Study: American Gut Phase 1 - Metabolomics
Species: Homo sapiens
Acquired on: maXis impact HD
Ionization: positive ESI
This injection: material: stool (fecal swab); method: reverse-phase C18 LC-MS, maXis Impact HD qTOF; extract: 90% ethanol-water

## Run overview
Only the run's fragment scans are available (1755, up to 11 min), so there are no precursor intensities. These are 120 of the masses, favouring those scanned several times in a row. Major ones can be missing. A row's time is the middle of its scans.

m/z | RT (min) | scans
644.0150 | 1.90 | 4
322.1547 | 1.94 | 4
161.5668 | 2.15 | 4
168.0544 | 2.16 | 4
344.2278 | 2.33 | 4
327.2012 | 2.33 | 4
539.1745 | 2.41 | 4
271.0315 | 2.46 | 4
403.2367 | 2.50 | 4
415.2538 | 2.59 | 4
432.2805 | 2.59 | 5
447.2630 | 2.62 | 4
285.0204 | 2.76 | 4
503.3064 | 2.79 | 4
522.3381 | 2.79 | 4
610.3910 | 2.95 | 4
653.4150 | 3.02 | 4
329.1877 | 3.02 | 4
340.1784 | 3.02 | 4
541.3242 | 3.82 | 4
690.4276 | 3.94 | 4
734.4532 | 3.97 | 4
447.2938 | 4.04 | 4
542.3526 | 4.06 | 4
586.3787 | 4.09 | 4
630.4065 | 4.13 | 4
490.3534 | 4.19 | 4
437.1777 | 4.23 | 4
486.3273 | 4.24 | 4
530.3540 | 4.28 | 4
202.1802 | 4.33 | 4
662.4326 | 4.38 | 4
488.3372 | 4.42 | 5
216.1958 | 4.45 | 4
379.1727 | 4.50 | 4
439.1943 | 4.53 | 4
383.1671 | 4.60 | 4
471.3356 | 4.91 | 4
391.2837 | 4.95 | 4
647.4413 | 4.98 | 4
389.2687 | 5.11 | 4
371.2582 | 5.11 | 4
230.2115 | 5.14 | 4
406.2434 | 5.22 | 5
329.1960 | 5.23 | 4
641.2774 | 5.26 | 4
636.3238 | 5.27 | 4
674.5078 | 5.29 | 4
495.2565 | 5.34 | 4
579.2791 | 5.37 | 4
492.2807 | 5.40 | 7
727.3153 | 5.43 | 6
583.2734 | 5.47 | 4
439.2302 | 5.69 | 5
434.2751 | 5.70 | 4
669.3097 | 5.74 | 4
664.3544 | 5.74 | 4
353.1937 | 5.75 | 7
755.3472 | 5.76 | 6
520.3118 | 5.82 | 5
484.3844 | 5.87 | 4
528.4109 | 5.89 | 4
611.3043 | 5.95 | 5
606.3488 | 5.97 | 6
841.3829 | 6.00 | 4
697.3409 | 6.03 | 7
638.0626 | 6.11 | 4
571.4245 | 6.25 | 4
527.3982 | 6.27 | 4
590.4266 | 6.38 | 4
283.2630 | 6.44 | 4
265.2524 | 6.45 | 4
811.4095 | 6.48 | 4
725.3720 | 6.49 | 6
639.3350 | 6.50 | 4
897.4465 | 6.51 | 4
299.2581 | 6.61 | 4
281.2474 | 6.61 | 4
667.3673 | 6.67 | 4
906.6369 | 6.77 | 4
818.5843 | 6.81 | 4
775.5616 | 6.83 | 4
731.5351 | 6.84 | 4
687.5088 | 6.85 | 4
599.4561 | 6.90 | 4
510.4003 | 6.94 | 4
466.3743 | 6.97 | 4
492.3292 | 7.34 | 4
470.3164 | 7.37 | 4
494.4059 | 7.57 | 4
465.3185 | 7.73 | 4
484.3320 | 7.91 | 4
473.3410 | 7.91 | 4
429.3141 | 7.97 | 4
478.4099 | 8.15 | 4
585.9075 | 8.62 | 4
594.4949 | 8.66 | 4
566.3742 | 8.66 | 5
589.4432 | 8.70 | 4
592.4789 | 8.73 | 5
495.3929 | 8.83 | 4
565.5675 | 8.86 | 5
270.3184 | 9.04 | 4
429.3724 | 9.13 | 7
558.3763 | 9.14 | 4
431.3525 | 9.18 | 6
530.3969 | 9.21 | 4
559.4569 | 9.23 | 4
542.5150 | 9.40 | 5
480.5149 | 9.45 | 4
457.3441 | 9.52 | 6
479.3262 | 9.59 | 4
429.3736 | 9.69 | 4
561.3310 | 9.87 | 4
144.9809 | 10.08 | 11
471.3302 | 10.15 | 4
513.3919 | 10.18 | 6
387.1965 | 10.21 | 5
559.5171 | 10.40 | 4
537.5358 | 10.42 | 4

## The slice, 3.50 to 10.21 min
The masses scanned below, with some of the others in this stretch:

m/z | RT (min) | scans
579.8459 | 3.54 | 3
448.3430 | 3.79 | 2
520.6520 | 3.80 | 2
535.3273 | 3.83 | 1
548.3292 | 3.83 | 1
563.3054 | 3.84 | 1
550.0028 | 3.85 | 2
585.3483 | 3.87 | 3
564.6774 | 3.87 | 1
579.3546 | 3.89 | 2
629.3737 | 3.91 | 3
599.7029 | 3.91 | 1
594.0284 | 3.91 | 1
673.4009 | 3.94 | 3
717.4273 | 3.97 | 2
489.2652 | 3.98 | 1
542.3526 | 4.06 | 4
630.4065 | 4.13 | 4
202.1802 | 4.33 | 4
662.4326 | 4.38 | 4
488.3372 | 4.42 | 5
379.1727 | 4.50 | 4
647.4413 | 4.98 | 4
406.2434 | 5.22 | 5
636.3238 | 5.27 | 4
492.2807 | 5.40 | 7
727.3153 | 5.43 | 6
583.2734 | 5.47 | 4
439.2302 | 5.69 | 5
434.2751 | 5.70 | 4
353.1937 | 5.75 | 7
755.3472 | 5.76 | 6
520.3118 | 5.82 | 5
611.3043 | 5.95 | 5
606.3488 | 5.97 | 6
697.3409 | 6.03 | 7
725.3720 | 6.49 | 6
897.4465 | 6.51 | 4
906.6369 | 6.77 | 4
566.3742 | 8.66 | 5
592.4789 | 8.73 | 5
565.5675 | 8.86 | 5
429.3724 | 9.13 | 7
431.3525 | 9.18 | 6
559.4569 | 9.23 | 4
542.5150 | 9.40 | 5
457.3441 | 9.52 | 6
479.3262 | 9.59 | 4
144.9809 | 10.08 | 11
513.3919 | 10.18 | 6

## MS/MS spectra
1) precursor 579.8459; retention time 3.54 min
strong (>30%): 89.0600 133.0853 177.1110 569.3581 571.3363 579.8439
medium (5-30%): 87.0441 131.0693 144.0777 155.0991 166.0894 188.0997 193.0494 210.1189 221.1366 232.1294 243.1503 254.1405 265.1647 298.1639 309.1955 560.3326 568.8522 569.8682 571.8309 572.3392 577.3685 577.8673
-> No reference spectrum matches. No formula scored well. Low-mass fragments fit 89.0600 C4H9O2+, 87.0441 C4H7O2+. Often a marker: 89.0600 (polyethylene glycol unit); isomers are possible.

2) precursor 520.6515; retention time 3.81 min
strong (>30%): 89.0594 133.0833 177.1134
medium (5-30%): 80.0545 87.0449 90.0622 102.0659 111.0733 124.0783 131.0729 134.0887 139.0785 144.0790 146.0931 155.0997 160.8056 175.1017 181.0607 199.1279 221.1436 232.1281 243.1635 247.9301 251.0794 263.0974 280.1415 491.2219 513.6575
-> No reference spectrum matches. No formula scored well. Low-mass fragments fit 89.0594 C4H9O2+, 87.0449 C4H7O2+. Often a marker: 89.0594 (polyethylene glycol unit); isomers are possible.

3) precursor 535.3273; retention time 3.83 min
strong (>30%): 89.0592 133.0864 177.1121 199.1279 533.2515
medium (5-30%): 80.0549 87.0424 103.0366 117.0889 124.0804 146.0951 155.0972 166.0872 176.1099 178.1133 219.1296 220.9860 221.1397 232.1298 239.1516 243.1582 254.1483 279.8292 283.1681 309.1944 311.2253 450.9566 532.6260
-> Ion formula probably C30H47O8+. A better scan would help confirm this. Estimated probability 0.75.
Fragment ions:
- 283.1681 = C19H23O2+
- 243.1582 = C13H23O4+

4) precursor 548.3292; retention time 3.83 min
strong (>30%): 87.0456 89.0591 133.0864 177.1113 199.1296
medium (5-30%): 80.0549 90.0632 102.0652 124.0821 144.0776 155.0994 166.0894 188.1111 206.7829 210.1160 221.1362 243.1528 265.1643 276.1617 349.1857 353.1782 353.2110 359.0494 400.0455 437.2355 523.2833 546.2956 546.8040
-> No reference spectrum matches. No formula scored well. Low-mass fragments fit 102.0652 C3H8N3O+, 89.0591 C4H9O2+. Often a marker: 89.0591 (polyethylene glycol unit); isomers are possible.

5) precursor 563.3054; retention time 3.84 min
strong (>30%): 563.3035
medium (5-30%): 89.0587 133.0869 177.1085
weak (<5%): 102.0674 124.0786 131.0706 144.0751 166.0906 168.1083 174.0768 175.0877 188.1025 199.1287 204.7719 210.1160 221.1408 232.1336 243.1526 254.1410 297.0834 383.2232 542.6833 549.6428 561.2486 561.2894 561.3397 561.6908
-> The ion is C25H48NaO12+. This ion alone may not settle the call.

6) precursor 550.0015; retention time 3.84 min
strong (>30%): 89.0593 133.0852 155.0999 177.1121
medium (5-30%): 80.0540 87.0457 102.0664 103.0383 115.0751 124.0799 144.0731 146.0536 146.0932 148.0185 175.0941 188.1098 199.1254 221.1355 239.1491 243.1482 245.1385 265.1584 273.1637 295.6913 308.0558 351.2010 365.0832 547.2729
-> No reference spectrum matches. No formula scored well. Low-mass fragments fit 103.0383 C4H7O3+, 89.0593 C4H9O2+. Often a marker: 89.0593 (polyethylene glycol unit); isomers are possible.

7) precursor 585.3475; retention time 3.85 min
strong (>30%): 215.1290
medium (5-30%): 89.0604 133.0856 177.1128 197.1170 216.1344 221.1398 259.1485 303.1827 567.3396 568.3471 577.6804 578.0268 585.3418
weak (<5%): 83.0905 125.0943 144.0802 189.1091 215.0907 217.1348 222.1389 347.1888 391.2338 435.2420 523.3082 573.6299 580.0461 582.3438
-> C27H53O13+; most likely C27H52O13 as [M+H]+. No structure assigned.

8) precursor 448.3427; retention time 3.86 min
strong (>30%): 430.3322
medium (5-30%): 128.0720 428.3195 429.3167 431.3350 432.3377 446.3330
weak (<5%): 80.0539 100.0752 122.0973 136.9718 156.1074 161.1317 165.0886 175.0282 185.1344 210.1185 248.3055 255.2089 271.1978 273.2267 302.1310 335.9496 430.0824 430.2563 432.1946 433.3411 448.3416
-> The ion is C27H46NO4+. A better scan would help confirm this. Estimated probability 0.94.
Fragment ions:
- 448.3416 = C27H46NO4+ precursor
- 430.3322 = C27H44NO3+
- 161.1317 = C12H17+

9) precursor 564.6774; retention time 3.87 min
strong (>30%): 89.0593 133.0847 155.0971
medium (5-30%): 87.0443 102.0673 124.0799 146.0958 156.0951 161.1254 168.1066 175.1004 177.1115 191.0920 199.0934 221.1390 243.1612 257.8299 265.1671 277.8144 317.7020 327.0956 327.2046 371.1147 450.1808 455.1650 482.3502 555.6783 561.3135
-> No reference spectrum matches. No formula scored well. Low-mass fragments fit 146.0958 C10H12N+, 89.0593 C4H9O2+, 87.0443 C4H7O2+. Often a marker: 89.0593 (polyethylene glycol unit); isomers are possible.

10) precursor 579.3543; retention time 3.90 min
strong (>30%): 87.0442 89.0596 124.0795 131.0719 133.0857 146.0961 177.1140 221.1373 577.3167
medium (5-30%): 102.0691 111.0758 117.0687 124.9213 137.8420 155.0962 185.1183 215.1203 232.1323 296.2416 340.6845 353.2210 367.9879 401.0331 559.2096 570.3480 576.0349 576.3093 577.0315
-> Ion formula probably C32H51O9+. A better scan would help confirm this. Much of the strong signal is not assigned to this ion.

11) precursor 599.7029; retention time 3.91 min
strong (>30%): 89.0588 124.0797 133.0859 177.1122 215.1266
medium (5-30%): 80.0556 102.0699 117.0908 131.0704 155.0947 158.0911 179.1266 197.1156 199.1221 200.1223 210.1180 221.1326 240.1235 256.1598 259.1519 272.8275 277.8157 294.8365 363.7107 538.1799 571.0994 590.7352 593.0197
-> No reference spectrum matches. No formula scored well. Low-mass fragments fit 131.0704 C6H11O3+, 89.0588 C4H9O2+. Often a marker: 89.0588 (polyethylene glycol unit); isomers are possible.

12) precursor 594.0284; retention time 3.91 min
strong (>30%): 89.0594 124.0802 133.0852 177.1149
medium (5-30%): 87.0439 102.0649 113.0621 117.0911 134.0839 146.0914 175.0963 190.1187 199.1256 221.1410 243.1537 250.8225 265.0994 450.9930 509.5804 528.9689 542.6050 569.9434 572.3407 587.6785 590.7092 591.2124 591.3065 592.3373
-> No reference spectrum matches. No formula scored well. Low-mass fragments fit 146.0914 C5H12N3O2+, 117.0911 C6H13O2+, 89.0594 C4H9O2+, 87.0439 C4H7O2+. Often a marker: 89.0594 (polyethylene glycol unit); isomers are possible.

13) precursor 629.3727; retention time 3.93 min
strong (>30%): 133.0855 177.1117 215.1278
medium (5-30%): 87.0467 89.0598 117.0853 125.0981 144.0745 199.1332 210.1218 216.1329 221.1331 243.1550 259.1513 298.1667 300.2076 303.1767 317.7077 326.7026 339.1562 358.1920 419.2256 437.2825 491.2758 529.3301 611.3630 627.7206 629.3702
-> C29H57O14+; most likely C29H56O14 as [M+H]+. No structure assigned. A better scan would help confirm this. Estimated probability 0.75.
Structure candidates for C29H56O14 [M+H]+, most likely first:
- C#CCOCCOCCOCCOCCOCCOCCOCCOCCOCCOCCOCCOCCOCCO, p=0.35
- not listed, p=0.65
Fragment ions:
- 629.3702 = C29H57O14+ precursor
- 611.3630 = C29H55O13+
- 300.2076 = C20H28O2+•
- 221.1331 = C17H17+
- 215.1278 = C11H19O4+
- 199.1332 = C11H19O3+
- 177.1117 = C8H17O4+
- 89.0598 = C4H9O2+

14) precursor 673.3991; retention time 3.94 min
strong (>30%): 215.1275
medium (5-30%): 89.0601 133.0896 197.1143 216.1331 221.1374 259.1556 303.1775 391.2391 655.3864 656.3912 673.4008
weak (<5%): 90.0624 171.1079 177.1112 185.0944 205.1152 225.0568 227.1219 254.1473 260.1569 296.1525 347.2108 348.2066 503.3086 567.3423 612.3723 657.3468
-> Ion formula probably C31H61O15+. A better scan would help confirm this. Estimated probability 0.75.
Fragment ions:
- 673.4008 = C31H61O15+ precursor
- 655.3864 = C31H59O14+
- 221.1374 = C10H21O5+
- 215.1275 = C11H19O4+
- 177.1112 = C8H17O4+
- 89.0601 = C4H9O2+

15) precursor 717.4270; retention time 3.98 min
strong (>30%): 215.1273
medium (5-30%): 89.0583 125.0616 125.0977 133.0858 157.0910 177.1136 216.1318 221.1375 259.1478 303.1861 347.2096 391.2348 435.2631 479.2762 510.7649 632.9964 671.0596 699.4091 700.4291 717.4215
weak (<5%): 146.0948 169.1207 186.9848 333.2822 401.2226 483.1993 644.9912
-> Ion formula probably C33H65O16+. A better scan would help confirm this. Estimated probability 0.75.
Fragment ions:
- 717.4215 = C33H65O16+ precursor
- 259.1478 = C20H19+
- 221.1375 = C10H21O5+
- 215.1273 = C11H19O4+

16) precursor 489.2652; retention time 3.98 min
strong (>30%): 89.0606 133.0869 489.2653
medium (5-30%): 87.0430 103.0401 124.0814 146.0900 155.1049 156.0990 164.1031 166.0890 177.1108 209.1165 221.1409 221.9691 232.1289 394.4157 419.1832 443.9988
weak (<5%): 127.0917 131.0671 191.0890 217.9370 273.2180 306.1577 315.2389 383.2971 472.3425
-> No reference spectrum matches. No formula scored well. Low-mass fragments fit 87.0430 C4H7O2+.

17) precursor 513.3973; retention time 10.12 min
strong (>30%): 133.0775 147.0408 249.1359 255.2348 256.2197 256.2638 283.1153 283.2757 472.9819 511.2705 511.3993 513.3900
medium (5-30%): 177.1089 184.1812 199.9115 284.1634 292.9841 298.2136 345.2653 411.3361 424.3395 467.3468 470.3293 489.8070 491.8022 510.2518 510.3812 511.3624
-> Ion formula probably C33H53O4+. A better scan would help confirm this. Much of the strong signal is not assigned to this ion.

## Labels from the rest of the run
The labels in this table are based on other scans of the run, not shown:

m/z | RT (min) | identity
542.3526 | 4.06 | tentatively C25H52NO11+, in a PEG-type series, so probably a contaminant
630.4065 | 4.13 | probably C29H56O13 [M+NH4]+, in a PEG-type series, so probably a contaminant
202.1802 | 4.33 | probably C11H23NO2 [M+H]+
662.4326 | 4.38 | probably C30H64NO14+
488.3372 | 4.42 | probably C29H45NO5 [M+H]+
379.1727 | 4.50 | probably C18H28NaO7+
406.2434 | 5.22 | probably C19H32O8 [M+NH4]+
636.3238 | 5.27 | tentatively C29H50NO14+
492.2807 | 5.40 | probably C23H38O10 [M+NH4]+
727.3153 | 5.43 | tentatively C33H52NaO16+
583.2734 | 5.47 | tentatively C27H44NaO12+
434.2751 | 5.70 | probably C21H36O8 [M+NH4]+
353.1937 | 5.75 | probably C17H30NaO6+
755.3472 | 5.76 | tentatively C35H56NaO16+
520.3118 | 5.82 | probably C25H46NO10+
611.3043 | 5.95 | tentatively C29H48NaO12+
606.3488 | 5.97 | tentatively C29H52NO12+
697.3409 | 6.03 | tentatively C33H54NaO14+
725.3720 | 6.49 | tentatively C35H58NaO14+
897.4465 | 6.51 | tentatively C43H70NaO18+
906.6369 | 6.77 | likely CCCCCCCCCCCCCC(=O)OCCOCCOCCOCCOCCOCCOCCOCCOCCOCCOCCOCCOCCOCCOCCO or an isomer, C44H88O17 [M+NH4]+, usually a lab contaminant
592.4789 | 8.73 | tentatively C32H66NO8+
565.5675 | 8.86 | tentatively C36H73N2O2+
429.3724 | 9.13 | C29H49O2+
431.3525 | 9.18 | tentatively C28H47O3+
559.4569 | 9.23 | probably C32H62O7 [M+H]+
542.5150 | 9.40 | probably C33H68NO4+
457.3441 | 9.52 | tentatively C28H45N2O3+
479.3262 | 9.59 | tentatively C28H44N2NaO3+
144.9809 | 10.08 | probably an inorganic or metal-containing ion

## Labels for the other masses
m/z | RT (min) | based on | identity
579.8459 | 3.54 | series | probably an ethoxylated polymer, one of a series with steps of C2H4O
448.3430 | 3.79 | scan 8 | probably C27H46NO4+
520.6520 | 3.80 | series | probably an ethoxylated polymer, one of a series with steps of C2H4O
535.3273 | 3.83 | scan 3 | tentatively C30H47O8+, in a PEG-type series, so probably a contaminant
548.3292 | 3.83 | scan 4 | unassigned
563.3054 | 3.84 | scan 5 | probably C25H48NaO12+
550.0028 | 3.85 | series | probably an ethoxylated polymer, one of a series with steps of C2H4O
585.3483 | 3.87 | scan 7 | probably C27H52O13 [M+H]+, in a PEG-type series, so probably a contaminant
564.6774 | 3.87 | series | probably an ethoxylated polymer, one of a series with steps of C2H4O
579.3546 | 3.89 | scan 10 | tentatively C32H51O9+ (the spectrum may be mixed), in a PEG-type series, so probably a contaminant
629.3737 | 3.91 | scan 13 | probably C29H56O14 [M+H]+, in a PEG-type series, so probably a contaminant
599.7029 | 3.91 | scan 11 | unassigned
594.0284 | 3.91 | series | probably an ethoxylated polymer, one of a series with steps of C2H4O
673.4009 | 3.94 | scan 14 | tentatively C31H61O15+, in a PEG-type series, so probably a contaminant
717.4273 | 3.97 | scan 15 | tentatively C33H65O16+, in a PEG-type series, so probably a contaminant
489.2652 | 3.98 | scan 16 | unassigned
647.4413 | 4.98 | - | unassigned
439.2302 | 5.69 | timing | probably [M+Na]+ of the molecule that gives 434.2751 (C21H36O8)
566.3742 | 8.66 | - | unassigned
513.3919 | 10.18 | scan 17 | tentatively C33H53O4+ (the spectrum may be mixed)

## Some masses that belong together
- At 5.70 min, 2 masses probably come from one molecule, C21H36O8: 434.2751 [M+NH4]+ and 439.2302 [M+Na]+.